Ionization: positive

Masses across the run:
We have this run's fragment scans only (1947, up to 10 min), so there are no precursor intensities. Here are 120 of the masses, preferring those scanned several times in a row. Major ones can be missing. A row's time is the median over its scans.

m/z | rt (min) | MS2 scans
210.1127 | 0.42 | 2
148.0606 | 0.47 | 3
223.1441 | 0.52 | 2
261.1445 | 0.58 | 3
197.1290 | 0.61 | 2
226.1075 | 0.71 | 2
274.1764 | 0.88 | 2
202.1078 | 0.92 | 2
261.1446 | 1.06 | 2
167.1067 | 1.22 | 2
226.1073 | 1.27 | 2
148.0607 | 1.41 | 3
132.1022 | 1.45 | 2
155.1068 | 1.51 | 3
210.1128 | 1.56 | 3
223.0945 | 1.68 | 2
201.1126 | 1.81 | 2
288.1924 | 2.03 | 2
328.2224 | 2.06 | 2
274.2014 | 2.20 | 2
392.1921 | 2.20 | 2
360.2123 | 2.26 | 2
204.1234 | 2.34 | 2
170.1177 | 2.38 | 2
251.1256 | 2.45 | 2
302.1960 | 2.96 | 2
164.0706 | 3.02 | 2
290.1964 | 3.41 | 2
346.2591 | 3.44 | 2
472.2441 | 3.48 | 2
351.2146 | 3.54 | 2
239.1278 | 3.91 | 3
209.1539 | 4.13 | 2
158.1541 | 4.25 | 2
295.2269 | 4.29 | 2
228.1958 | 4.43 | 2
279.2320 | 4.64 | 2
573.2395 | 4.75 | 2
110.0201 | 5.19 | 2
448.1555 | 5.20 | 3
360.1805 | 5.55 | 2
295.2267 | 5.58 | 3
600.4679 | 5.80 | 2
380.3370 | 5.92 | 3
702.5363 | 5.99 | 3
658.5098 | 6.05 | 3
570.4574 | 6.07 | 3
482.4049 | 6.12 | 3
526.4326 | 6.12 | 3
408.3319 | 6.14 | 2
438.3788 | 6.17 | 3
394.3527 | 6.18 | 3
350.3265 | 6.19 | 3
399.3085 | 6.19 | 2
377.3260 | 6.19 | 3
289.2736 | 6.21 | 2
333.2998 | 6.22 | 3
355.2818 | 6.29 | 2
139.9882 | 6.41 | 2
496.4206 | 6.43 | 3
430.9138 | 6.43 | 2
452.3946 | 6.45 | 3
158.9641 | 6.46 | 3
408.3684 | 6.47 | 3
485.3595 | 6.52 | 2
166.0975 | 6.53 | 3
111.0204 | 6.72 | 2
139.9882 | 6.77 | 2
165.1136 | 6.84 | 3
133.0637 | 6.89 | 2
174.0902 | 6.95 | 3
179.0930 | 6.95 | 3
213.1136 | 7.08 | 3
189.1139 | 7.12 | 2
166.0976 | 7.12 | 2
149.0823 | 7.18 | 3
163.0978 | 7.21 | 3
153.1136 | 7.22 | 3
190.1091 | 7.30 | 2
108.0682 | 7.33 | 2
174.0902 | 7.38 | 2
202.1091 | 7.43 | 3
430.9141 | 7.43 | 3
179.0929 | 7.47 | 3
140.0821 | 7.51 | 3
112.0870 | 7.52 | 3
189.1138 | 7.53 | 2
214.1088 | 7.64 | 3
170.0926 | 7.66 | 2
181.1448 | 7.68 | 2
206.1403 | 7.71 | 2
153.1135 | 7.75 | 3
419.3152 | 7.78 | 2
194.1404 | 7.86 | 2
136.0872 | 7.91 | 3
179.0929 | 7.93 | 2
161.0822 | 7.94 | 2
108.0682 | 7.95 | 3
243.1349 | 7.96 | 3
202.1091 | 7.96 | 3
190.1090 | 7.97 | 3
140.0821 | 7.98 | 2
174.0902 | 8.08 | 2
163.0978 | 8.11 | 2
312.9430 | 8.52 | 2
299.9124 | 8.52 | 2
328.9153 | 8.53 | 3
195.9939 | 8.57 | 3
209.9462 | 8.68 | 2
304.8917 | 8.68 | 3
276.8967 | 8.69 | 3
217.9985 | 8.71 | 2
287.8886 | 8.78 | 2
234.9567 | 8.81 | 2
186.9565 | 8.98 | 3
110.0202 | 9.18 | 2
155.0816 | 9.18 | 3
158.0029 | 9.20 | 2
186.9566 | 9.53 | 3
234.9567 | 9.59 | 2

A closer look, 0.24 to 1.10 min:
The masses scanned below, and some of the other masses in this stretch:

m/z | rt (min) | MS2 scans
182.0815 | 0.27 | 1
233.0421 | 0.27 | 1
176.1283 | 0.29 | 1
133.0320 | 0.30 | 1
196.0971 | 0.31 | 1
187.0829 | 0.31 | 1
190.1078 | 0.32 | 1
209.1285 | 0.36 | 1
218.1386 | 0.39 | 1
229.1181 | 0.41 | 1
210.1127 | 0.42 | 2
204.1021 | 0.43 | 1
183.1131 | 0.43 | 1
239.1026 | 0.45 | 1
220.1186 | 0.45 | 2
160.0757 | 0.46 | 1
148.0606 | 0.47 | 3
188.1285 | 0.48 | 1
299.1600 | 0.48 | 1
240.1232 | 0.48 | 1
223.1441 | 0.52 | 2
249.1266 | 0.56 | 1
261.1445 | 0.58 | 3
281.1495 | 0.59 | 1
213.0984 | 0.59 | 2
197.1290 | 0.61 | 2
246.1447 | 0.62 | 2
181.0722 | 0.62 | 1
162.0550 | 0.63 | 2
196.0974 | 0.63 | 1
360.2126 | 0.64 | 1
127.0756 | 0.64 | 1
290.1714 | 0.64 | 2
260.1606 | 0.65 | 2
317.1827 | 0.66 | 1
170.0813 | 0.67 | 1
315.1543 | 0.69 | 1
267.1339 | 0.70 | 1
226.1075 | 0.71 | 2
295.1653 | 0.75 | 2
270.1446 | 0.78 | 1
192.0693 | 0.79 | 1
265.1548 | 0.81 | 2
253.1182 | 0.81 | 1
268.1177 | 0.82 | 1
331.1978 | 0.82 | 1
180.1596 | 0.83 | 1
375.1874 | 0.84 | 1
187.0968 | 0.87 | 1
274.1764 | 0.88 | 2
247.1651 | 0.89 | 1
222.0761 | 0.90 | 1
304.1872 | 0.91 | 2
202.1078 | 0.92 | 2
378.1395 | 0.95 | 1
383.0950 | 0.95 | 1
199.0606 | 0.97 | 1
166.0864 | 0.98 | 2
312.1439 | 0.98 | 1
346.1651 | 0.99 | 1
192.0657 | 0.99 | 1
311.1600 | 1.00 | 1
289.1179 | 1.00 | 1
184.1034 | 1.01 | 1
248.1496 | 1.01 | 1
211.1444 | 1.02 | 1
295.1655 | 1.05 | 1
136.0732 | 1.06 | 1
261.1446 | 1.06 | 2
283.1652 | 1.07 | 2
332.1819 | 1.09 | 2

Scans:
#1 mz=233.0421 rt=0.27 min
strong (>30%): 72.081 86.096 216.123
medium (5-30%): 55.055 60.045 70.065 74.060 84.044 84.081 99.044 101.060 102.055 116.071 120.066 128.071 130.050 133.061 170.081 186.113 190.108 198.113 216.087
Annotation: Small ions: 130.050 C5H8NO3+, 128.071 C6H10NO2+, 116.071 C5H10NO2+, 102.055 C4H8NO2+, 99.044 C5H7O2+, 84.081 C5H10N+, 84.044 C4H6NO+, 74.060 C3H8NO+, 72.081 C4H10N+, 70.065 C4H8N+, 60.045 C2H6NO+, 55.055 C4H7+.

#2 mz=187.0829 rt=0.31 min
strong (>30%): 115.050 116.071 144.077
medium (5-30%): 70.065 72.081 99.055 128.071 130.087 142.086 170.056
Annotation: Likely formula C6H10N4O3 ([M+H]+, ion C6H11N4O3+). (p = 0.79).
Assigned peaks: 70.065 = C4H8N+ loss of C2H3N3O3 | 72.081 = C4H10N+ loss of C2HN3O3 | 99.055 = C4H7N2O+ loss of C2H4N2O2 | 115.050 = C4H7N2O2+ loss of C2H4N2O | 116.071 = C5H10NO2+ loss of CHN3O | 144.077 = C5H10N3O2+ loss of HNCO | 170.056 = C6H8N3O3+ loss of NH3

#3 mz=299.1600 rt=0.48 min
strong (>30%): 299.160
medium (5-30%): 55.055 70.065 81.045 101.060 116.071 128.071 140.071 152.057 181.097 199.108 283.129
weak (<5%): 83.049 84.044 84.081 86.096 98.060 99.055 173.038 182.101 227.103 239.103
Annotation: Ion formula probably C14H23N2O5+. This ion alone may not settle the call. (p = 0.71).
Assigned peaks: 55.055 = C4H7+ | 70.065 = C4H8N+ | 81.045 = C4H5N2+ | 84.044 = C4H6NO+ | 84.081 = C5H10N+ | 86.096 = C5H12N+ | 98.060 = C5H8NO+ | 99.055 = C4H7N2O+ | 101.060 = C5H9O2+ loss of C9H14N2O3 | 116.071 = C5H10NO2+ loss of C9H13NO3 | 128.071 = C6H10NO2+ loss of C8H13NO3 | 140.071 = C7H10NO2+ loss of C7H13NO3 | 181.097 = C9H13N2O2+ loss of C5H10O3 | 199.108 = C9H15N2O3+ loss of C5H8O2 | 227.103 = C10H15N2O4+ loss of C4H8O | 239.103 = C11H15N2O4+ loss of C3H8O | 283.129 = C13H19N2O5+ loss of CH4 | 299.160 = precursor

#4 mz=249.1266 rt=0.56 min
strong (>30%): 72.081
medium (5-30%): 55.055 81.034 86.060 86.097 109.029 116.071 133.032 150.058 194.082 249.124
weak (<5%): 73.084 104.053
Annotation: Level 3: C10H20N2O3S | [M+H]+ | C(=O)(NC(CCSC)C(=O)O)C(N)C(C)C or isomer. (Organic acids and derivatives > Carboxylic acids and derivatives).
Assigned peaks: 55.055 = C4H7+ loss of C6H14N2O3S | 72.081 = C4H10N+ loss of C6H11NO3S | 86.097 = C5H12N+ loss of C5H9NO3S | 104.053 = C4H10NS+ loss of C6H11NO3 | 133.032 = C5H9O2S+ loss of C5H12N2O | 150.058 = C5H12NO2S+ loss of C5H9NO

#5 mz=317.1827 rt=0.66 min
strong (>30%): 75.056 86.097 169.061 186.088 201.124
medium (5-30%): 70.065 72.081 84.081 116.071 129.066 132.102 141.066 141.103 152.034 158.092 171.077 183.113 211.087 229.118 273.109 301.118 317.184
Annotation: Likely formula C13H24N4O5 ([M+H]+, ion C13H25N4O5+). (p = 0.91).
Assigned peaks: 70.065 = C4H8N+ | 72.081 = C4H10N+ | 75.056 = C2H7N2O+ | 84.081 = C5H10N+ | 86.097 = C5H12N+ | 116.071 = C5H10NO2+ | 129.066 = C5H9N2O2+ loss of C8H16N2O3 | 132.102 = C6H14NO2+ loss of C7H11N3O3 | 141.066 = C6H9N2O2+ loss of C7H16N2O3 | 141.103 = C7H13N2O+ loss of C6H12N2O4 | 152.034 = C7H6NO3+ | 158.092 = C6H12N3O2+ loss of C7H13NO3 | 169.061 = C7H9N2O3+ loss of C6H16N2O2 | 171.077 = C7H11N2O3+ loss of C6H14N2O2 | 183.113 = C9H15N2O2+ loss of C4H10N2O3 | 186.088 = C7H12N3O3+ loss of C6H13NO2 | 201.124 = C9H17N2O3+ loss of C4H8N2O2 | 229.118 = C10H17N2O4+ loss of C3H8N2O | 317.184 = precursor

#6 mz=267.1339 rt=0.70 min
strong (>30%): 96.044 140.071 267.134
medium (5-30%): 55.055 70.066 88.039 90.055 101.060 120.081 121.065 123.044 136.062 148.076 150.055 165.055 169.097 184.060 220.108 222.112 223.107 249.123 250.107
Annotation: Likely formula C13H18N2O4 ([M+H]+, ion C13H19N2O4+). (p = 0.72).
Assigned peaks: 55.055 = C4H7+ | 70.066 = C4H8N+ loss of C9H11NO4 | 88.039 = C3H6NO2+ loss of C10H13NO2 | 90.055 = C3H8NO2+ loss of C10H11NO2 | 96.044 = C5H6NO+ loss of C8H13NO3 | 101.060 = C5H9O2+ loss of C8H10N2O2 | 120.081 = C8H10N+ loss of C5H9NO4 | 121.065 = C8H9O+ loss of C5H10N2O3 | 123.044 = C7H7O2+ loss of C6H12N2O2 | 140.071 = C7H10NO2+ loss of C6H9NO2 | 148.076 = C9H10NO+ loss of C4H9NO3 | 150.055 = C8H8NO2+ loss of C5H11NO2 | 165.055 = C9H9O3+ loss of C4H10N2O | 169.097 = C8H13N2O2+ loss of C5H6O2 | 184.060 = C8H10NO4+ loss of C5H9N | 222.112 = C12H16NO3+ loss of CH3NO | 223.107 = C11H15N2O3+ loss of C2H4O | 249.123 = C13H17N2O3+ loss of H2O | 250.107 = C13H16NO4+ loss of NH3 | 267.134 = precursor

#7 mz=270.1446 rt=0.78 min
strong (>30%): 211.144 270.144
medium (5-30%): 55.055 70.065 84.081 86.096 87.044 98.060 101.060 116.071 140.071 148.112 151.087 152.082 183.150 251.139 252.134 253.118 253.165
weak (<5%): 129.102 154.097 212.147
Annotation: Ion formula probably C12H20N3O4+. (p = 0.77).
Assigned peaks: 55.055 = C4H7+ | 70.065 = C4H8N+ | 84.081 = C5H10N+ loss of C7H10N2O4 | 86.096 = C5H12N+ loss of C7H8N2O4 | 87.044 = C4H7O2+ loss of C8H13N3O2 | 98.060 = C5H8NO+ loss of C7H12N2O3 | 101.060 = C5H9O2+ loss of C7H11N3O2 | 116.071 = C5H10NO2+ loss of C7H10N2O2 | 129.102 = C6H13N2O+ loss of C6H7NO3 | 140.071 = C7H10NO2+ loss of C5H10N2O2 | 148.112 = C10H14N+ loss of C2H6N2O4 | 151.087 = C8H11N2O+ loss of C4H9NO3 | 152.082 = C7H10N3O+ loss of C5H10O3 | 154.097 = C7H12N3O+ loss of C5H8O3 | 183.150 = C10H19N2O+ loss of C2HNO3 | 211.144 = C11H19N2O2+ loss of CHNO2 | 252.134 = C12H18N3O3+ loss of H2O | 253.118 = C12H17N2O4+ loss of NH3 | 270.144 = precursor

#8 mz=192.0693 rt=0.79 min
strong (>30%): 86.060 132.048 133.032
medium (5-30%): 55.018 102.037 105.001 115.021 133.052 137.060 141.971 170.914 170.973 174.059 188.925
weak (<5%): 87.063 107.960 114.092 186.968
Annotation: The ion is C7H14NO3S+. (p = 0.99). Class: Carboxylic acids and derivatives.
Assigned peaks: 55.018 = C3H3O+ loss of C4H11NO2S | 86.060 = C4H8NO+ loss of C3H6O2S | 102.037 = C4H8NS+ loss of C3H6O3 | 105.001 = C3H5O2S+ loss of C4H9NO | 114.092 = C6H12NO+ loss of CH2O2S | 115.021 = C5H7OS+ loss of C2H7NO2 | 132.048 = C5H10NOS+ loss of C2H4O2 | 133.032 = C5H9O2S+ loss of C2H5NO | 174.059 = C7H12NO2S+ loss of H2O

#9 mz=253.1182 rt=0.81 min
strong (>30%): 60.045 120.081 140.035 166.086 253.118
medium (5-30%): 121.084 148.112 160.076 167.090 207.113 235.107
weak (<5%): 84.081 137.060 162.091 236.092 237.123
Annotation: [M+H]+ of C12H16N2O4. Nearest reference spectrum Ser-phe, NC(CO)C(=O)NC(Cc1ccccc1)C(=O)O; the fit is partial, so an isomer is as likely. Class: Organic acids and derivatives > Carboxylic acids and derivatives.
Assigned peaks: 60.045 = C2H6NO+ loss of C10H11NO3 | 84.081 = C5H10N+ loss of C7H7NO4 | 120.081 = C8H10N+ loss of C4H7NO4 | 162.091 = C10H12NO+ loss of C2H5NO3 | 166.086 = C9H12NO2+ loss of C3H5NO2 | 207.113 = C11H15N2O2+ loss of CH2O2 | 235.107 = C12H15N2O3+ loss of H2O | 253.118 = precursor

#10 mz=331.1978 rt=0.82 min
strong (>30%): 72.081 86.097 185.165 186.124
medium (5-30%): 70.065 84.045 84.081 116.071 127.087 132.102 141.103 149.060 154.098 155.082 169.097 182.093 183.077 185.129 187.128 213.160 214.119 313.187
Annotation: Likely formula C14H26N4O5 ([M+H]+, ion C14H27N4O5+). (p = 0.95).
Assigned peaks: 70.065 = C4H8N+ | 72.081 = C4H10N+ | 84.045 = C4H6NO+ | 84.081 = C5H10N+ | 86.097 = C5H12N+ | 116.071 = C5H10NO2+ | 127.087 = C6H11N2O+ | 132.102 = C6H14NO2+ loss of C8H13N3O3 | 141.103 = C7H13N2O+ loss of C7H14N2O4 | 149.060 = C9H9O2+ | 154.098 = C7H12N3O+ loss of C7H15NO4 | 155.082 = C7H11N2O2+ loss of C7H16N2O3 | 169.097 = C8H13N2O2+ loss of C6H14N2O3 | 182.093 = C8H12N3O2+ loss of C6H15NO3 | 183.077 = C8H11N2O3+ loss of C6H16N2O2 | 185.129 = C9H17N2O2+ loss of C5H10N2O3 | 185.165 = C10H21N2O+ loss of C4H6N2O4 | 186.124 = C8H16N3O2+ loss of C6H11NO3 | 213.160 = C11H21N2O2+ loss of C3H6N2O3 | 214.119 = C9H16N3O3+ loss of C5H11NO2 | 313.187 = C14H25N4O4+ loss of H2O

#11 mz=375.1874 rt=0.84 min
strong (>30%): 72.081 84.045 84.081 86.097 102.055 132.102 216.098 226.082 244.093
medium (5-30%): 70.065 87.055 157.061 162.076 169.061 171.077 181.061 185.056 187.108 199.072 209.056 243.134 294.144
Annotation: Likely formula C15H26N4O7 ([M+H]+, ion C15H27N4O7+). (p = 0.96).
Candidates for C15H26N4O7 [M+H]+, with the chance of each: 0.09 Asn-Glu-Ile, CCC(C)C(NC(=O)C(CCC(=O)O)NC(=O)C(N)CC(N)=O)C(=O)O | 0.06 Asn-Glu-Leu, CC(C)CC(NC(=O)C(CCC(=O)O)NC(=O)C(N)CC(N)=O)C(=O)O | 0.85 something else
Assigned peaks: 70.065 = C4H8N+ | 72.081 = C4H10N+ | 84.045 = C4H6NO+ | 84.081 = C5H10N+ | 86.097 = C5H12N+ | 87.055 = C3H7N2O+ | 102.055 = C4H8NO2+ | 132.102 = C6H14NO2+ | 157.061 = C6H9N2O3+ | 162.076 = C6H12NO4+ | 169.061 = C7H9N2O3+ | 171.077 = C7H11N2O3+ | 181.061 = C8H9N2O3+ loss of C7H18N2O4 | 185.056 = C7H9N2O4+ loss of C8H18N2O3 | 187.108 = C8H15N2O3+ loss of C7H12N2O4 | 199.072 = C8H11N2O4+ loss of C7H16N2O3 | 216.098 = C8H14N3O4+ loss of C7H13NO3 | 226.082 = C9H12N3O4+ loss of C6H15NO3 | 243.134 = C11H19N2O4+ loss of C4H8N2O3 | 244.093 = C9H14N3O5+ loss of C6H13NO2 | 294.144 = C14H20N3O4+

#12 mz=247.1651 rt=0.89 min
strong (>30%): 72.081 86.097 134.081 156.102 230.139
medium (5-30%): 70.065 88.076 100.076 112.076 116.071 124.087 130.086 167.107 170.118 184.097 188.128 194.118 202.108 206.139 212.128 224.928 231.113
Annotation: The ion is C11H23N2O4+. (p = 0.99).
Assigned peaks: 70.065 = C4H8N+ loss of C7H15NO4 | 72.081 = C4H10N+ loss of C7H13NO4 | 86.097 = C5H12N+ loss of C6H11NO4 | 88.076 = C4H10NO+ loss of C7H13NO3 | 100.076 = C5H10NO+ loss of C6H13NO3 | 112.076 = C6H10NO+ loss of C5H13NO3 | 116.071 = C5H10NO2+ loss of C6H13NO2 | 130.086 = C6H12NO2+ loss of C5H11NO2 | 134.081 = C5H12NO3+ loss of C6H11NO | 156.102 = C8H14NO2+ loss of C3H9NO2 | 167.107 = C10H15O2+ | 170.118 = C9H16NO2+ loss of C2H7NO2 | 184.097 = C9H14NO3+ | 188.128 = C9H18NO3+ loss of C2H5NO | 194.118 = C11H16NO2+ loss of 2 H2O + NH3 | 202.108 = C9H16NO4+ loss of C2H7N | 206.139 = C9H20NO4+ loss of C2H3N | 212.128 = C11H18NO3+ loss of H2O + NH3 | 230.139 = C11H20NO4+ loss of NH3

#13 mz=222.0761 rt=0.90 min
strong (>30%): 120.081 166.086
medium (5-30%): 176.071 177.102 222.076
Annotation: The ion is C11H12NO4+. (p = 1.00). Class: Carboxylic acids and derivatives.
Assigned peaks: 120.081 = C8H10N+ loss of C3H2O4 | 166.086 = C9H12NO2+ loss of C2O2 | 176.071 = C10H10NO2+ loss of CH2O2 | 222.076 = precursor

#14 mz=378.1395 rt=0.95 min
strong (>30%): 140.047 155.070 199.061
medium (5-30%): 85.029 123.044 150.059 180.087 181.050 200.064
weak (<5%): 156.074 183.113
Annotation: [M+NH4]+ of C15H20O10: Glucosyringic acid, COc1cc(C(=O)O)cc(OC)c1OC1OC(CO)C(O)C(O)C1O, or an isomer much like it. (p = 0.94). Class: Tannins.
Candidates for C15H20O10 [M+NH4]+, with the chance of each: 0.40 Glucosyringic acid, COc1cc(C(=O)O)cc(OC)c1OC1OC(CO)C(O)C(O)C1O | 0.12 Benzoic acid + 1O, 2MeO, O-Hex, COc1cc(C(=O)OC2OC(CO)C(O)C(O)C2O)cc(OC)c1O | 0.48 something else
Assigned peaks: 85.029 = C4H5O2+ | 123.044 = C7H7O2+ | 140.047 = C7H8O3+• | 155.070 = C8H11O3+ | 180.087 = C6H14NO5+ loss of C9H10O5 | 181.050 = C9H9O4+ loss of C6H15NO6 | 199.061 = C9H11O5+ loss of C6H13NO5

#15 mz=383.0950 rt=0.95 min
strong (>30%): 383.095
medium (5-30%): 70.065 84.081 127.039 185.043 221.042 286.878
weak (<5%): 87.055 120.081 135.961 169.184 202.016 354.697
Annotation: Elutes with scan 14, and together they fit one molecule, C15H20O10, as [M+NH4]+ there and [M+Na]+ here. Without that clue: Neutral losses: C6H10O5 to 221.042. Small ions: 127.039 C6H7O3+, 120.081 C8H10N+, 87.055 C3H7N2O+, 84.081 C5H10N+, 70.065 C4H8N+. Possible markers: 120.081 (phenylalanine immonium), 84.081 (lysine or pipecolate immonium), 70.065 (proline immonium).

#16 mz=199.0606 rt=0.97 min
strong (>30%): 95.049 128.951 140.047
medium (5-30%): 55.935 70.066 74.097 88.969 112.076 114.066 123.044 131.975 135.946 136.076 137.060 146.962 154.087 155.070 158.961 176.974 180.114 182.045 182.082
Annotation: Neutral losses: CO2 to 155.070. Small ions: 155.070 C8H11O3+, 136.076 C8H10NO+, 123.044 C7H7O2+, 95.049 C6H7O+.

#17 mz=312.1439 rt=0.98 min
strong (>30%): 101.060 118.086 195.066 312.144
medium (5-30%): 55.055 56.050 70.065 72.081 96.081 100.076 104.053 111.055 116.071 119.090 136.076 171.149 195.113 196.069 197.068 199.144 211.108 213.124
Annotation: Likely formula C15H21NO6 ([M+H]+, ion C15H22NO6+). A better scan would help confirm this. (p = 0.78).
Assigned peaks: 55.055 = C4H7+ | 56.050 = C3H6N+ | 70.065 = C4H8N+ | 72.081 = C4H10N+ | 96.081 = C6H10N+ | 100.076 = C5H10NO+ | 101.060 = C5H9O2+ | 116.071 = C5H10NO2+ loss of C10H12O4 | 118.086 = C5H12NO2+ loss of C10H10O4 | 136.076 = C8H10NO+ loss of C7H12O5 | 195.066 = C10H11O4+ loss of C5H11NO2 | 312.144 = precursor

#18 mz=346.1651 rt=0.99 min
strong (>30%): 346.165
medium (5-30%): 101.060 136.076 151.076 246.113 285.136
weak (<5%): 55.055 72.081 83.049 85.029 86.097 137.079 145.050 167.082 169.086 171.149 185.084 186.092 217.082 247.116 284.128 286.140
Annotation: Ion formula probably C19H24NO5+. (p = 0.61).
Assigned peaks: 55.055 = C4H7+ | 72.081 = C4H10N+ | 83.049 = C5H7O+ | 85.029 = C4H5O2+ | 86.097 = C5H12N+ | 101.060 = C5H9O2+ | 136.076 = C8H10NO+ | 145.050 = C6H9O4+ | 151.076 = C9H11O2+ loss of C10H13NO3 | 169.086 = C9H13O3+ loss of C10H11NO2 | 185.084 = C12H11NO+• | 186.092 = C12H12NO+ loss of C7H12O4 | 246.113 = C14H16NO3+ loss of C5H8O2 | 284.128 = C17H18NO3+ loss of C2H6O2 | 285.136 = C17H19NO3+• | 346.165 = precursor

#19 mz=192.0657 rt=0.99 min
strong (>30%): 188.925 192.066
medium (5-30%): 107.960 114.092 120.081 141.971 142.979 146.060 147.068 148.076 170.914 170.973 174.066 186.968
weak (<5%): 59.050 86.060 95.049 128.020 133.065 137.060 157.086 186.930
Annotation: The ion is C10H10NO3+. A better scan would help confirm this.

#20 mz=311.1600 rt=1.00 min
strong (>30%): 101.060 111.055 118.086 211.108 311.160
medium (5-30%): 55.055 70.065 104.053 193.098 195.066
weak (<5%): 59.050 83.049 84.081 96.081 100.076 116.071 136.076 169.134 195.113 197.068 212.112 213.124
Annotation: Ion formula probably C15H23N2O5+. A better scan would help confirm this. (p = 0.71).
Assigned peaks: 55.055 = C4H7+ | 59.050 = C3H7O+ | 70.065 = C4H8N+ | 83.049 = C5H7O+ | 84.081 = C5H10N+ | 96.081 = C6H10N+ | 100.076 = C5H10NO+ | 101.060 = C5H9O2+ | 111.055 = C5H7N2O+ | 116.071 = C5H10NO2+ loss of C10H13NO3 | 118.086 = C5H12NO2+ loss of C10H11NO3 | 136.076 = C8H10NO+ loss of C7H13NO4 | 169.134 = C9H17N2O+ loss of C6H6O4 | 193.098 = C10H13N2O2+ loss of C5H10O3 | 195.066 = C10H11O4+ loss of C5H12N2O | 195.113 = C10H15N2O2+ loss of C5H8O3 | 211.108 = C10H15N2O3+ loss of C5H8O2 | 213.124 = C10H17N2O3+ loss of C5H6O2 | 311.160 = precursor

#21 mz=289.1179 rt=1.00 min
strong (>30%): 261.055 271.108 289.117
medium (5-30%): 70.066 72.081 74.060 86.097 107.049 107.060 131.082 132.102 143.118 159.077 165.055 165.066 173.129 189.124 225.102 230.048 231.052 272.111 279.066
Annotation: Likely formula C15H16N2O4 ([M+H]+, ion C15H17N2O4+). A better scan would help confirm this. (p = 0.84).
Assigned peaks: 70.066 = C4H8N+ | 72.081 = C4H10N+ | 74.060 = C3H8NO+ | 86.097 = C5H12N+ | 107.049 = C7H7O+ loss of C8H10N2O3 | 107.060 = C6H7N2+ loss of C9H10O4 | 131.082 = C5H11N2O2+ loss of C10H6O2 | 159.077 = C6H11N2O3+ loss of C9H6O | 165.055 = C9H9O3+ loss of C6H8N2O | 165.066 = C8H9N2O2+ loss of C7H8O2 | 225.102 = C14H13N2O+ loss of CH2O2 + H2O | 271.108 = C15H15N2O3+ loss of H2O | 289.117 = precursor

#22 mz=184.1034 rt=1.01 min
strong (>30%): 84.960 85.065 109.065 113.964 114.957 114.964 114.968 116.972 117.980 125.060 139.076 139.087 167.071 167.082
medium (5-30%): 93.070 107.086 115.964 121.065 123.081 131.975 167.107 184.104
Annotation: Small ions: 107.086 C8H11+.

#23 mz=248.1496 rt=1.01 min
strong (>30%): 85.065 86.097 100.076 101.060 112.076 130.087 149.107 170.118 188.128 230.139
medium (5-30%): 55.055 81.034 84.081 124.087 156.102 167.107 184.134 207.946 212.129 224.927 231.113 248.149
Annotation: Likely formula C11H21NO5 ([M+H]+, ion C11H22NO5+). (p = 0.88).
Assigned peaks: 55.055 = C4H7+ loss of C7H15NO5 | 81.034 = C5H5O+ | 84.081 = C5H10N+ loss of C6H12O5 | 85.065 = C5H9O+ loss of C6H13NO4 | 86.097 = C5H12N+ loss of C6H10O5 | 100.076 = C5H10NO+ loss of C6H12O4 | 101.060 = C5H9O2+ loss of C6H13NO3 | 112.076 = C6H10NO+ loss of C5H12O4 | 130.087 = C6H12NO2+ loss of C5H10O3 | 156.102 = C8H14NO2+ loss of C3H8O3 | 167.107 = C10H15O2+ | 170.118 = C9H16NO2+ loss of C2H6O3 | 184.134 = C10H18NO2+ loss of CH2O2 + H2O | 188.128 = C9H18NO3+ loss of C2H4O2 | 212.129 = C11H18NO3+ loss of 2 H2O | 230.139 = C11H20NO4+ loss of H2O | 248.149 = precursor

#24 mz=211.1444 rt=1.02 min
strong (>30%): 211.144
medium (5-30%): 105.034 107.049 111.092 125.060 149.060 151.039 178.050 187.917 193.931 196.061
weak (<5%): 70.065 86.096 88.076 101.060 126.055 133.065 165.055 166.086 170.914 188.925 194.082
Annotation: Likely formula C11H18N2O2 ([M+H]+, ion C11H19N2O2+).

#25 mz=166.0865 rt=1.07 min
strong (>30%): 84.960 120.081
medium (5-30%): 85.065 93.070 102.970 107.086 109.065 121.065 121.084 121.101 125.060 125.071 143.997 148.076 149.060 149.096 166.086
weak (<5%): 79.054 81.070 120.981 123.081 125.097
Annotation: [M+H]+ of C9H11NO2, probably Phenylalanine, NC(Cc1ccccc1)C(=O)O. Much of the strong signal is not assigned to this ion.

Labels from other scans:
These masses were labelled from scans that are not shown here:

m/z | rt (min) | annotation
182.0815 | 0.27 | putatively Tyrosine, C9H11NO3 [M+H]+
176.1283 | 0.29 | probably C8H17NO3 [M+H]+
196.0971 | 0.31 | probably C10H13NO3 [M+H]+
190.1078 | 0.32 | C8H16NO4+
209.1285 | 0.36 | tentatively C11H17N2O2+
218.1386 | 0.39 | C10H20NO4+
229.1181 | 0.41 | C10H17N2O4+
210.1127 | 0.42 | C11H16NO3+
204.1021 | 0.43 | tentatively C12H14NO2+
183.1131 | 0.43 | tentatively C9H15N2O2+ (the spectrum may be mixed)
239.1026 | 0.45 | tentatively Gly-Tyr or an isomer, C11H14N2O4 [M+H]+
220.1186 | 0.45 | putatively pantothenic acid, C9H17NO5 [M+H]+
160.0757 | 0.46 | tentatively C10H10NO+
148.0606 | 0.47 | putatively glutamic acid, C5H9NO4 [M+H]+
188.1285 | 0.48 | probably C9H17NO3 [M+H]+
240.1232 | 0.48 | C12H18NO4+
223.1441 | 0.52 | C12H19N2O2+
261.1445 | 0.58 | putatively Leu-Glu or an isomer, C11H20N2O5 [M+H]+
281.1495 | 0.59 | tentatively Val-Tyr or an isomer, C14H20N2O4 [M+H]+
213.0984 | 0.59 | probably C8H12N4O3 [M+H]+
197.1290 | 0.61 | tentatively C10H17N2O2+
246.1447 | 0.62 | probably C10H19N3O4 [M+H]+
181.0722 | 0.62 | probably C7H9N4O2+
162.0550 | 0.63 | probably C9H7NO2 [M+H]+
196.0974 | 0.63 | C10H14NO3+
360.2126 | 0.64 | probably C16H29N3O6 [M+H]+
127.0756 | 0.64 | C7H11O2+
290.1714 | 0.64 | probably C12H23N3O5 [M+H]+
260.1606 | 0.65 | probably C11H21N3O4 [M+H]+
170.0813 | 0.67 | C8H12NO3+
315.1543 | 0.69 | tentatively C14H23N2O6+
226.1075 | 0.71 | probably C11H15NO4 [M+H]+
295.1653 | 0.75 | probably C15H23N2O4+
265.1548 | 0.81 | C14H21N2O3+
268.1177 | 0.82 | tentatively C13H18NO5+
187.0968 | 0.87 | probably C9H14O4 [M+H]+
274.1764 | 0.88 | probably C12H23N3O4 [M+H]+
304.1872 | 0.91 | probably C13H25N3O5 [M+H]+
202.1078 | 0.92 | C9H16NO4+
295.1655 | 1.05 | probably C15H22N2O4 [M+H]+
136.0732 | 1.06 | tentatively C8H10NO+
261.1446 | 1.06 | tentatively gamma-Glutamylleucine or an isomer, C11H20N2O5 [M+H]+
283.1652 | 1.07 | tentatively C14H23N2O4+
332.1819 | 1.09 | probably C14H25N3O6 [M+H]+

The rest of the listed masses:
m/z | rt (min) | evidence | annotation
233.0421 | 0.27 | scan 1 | unassigned
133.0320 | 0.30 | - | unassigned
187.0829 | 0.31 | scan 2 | probably C6H10N4O3 [M+H]+
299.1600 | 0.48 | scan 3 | tentatively C14H23N2O5+
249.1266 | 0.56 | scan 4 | tentatively CSCCC(NC(=O)C(N)C(C)C)C(=O)O or an isomer, C10H20N2O3S [M+H]+
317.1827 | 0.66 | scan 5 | probably C13H24N4O5 [M+H]+
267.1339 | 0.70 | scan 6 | probably C13H18N2O4 [M+H]+
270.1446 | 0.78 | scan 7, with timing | probably [M+NH4]+ of the molecule that gives 253.1182 (tentatively Ser-phe or an isomer)
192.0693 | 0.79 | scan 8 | C7H14NO3S+
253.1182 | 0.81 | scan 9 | tentatively Ser-phe or an isomer, C12H16N2O4 [M+H]+
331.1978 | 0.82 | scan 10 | probably C14H26N4O5 [M+H]+
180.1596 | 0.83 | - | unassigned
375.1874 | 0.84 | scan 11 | probably C15H26N4O7 [M+H]+
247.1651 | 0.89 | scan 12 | C11H23N2O4+
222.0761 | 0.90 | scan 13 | C11H12NO4+
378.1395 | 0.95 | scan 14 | Glucosyringic acid or an isomer, C15H20O10 [M+NH4]+
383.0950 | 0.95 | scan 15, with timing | probably [M+Na]+ of the molecule that gives 378.1395 (Glucosyringic acid or an isomer)
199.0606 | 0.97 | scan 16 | unassigned
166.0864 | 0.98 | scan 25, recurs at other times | likely Phenylalanine, C9H11NO2 [M+H]+ (the spectrum may be mixed) (perhaps background, or a peak's tail)
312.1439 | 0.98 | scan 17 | probably C15H21NO6 [M+H]+
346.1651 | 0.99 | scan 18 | tentatively C19H24NO5+
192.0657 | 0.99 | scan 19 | probably C10H10NO3+
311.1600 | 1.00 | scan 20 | tentatively C15H23N2O5+
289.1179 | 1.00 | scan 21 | probably C15H16N2O4 [M+H]+
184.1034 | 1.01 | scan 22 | unassigned
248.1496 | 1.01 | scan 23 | probably C11H21NO5 [M+H]+
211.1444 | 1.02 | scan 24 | probably C11H18N2O2 [M+H]+

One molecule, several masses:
- At 0.81 min, 2 masses probably come from one molecule, tentatively Ser-phe or an isomer (C12H16N2O4): 253.1182 [M+H]+ and 270.1446 [M+NH4]+.
- At 0.95 min, 2 masses probably come from one molecule, Glucosyringic acid or an isomer (C15H20O10): 378.1395 [M+NH4]+ and 383.0950 [M+Na]+.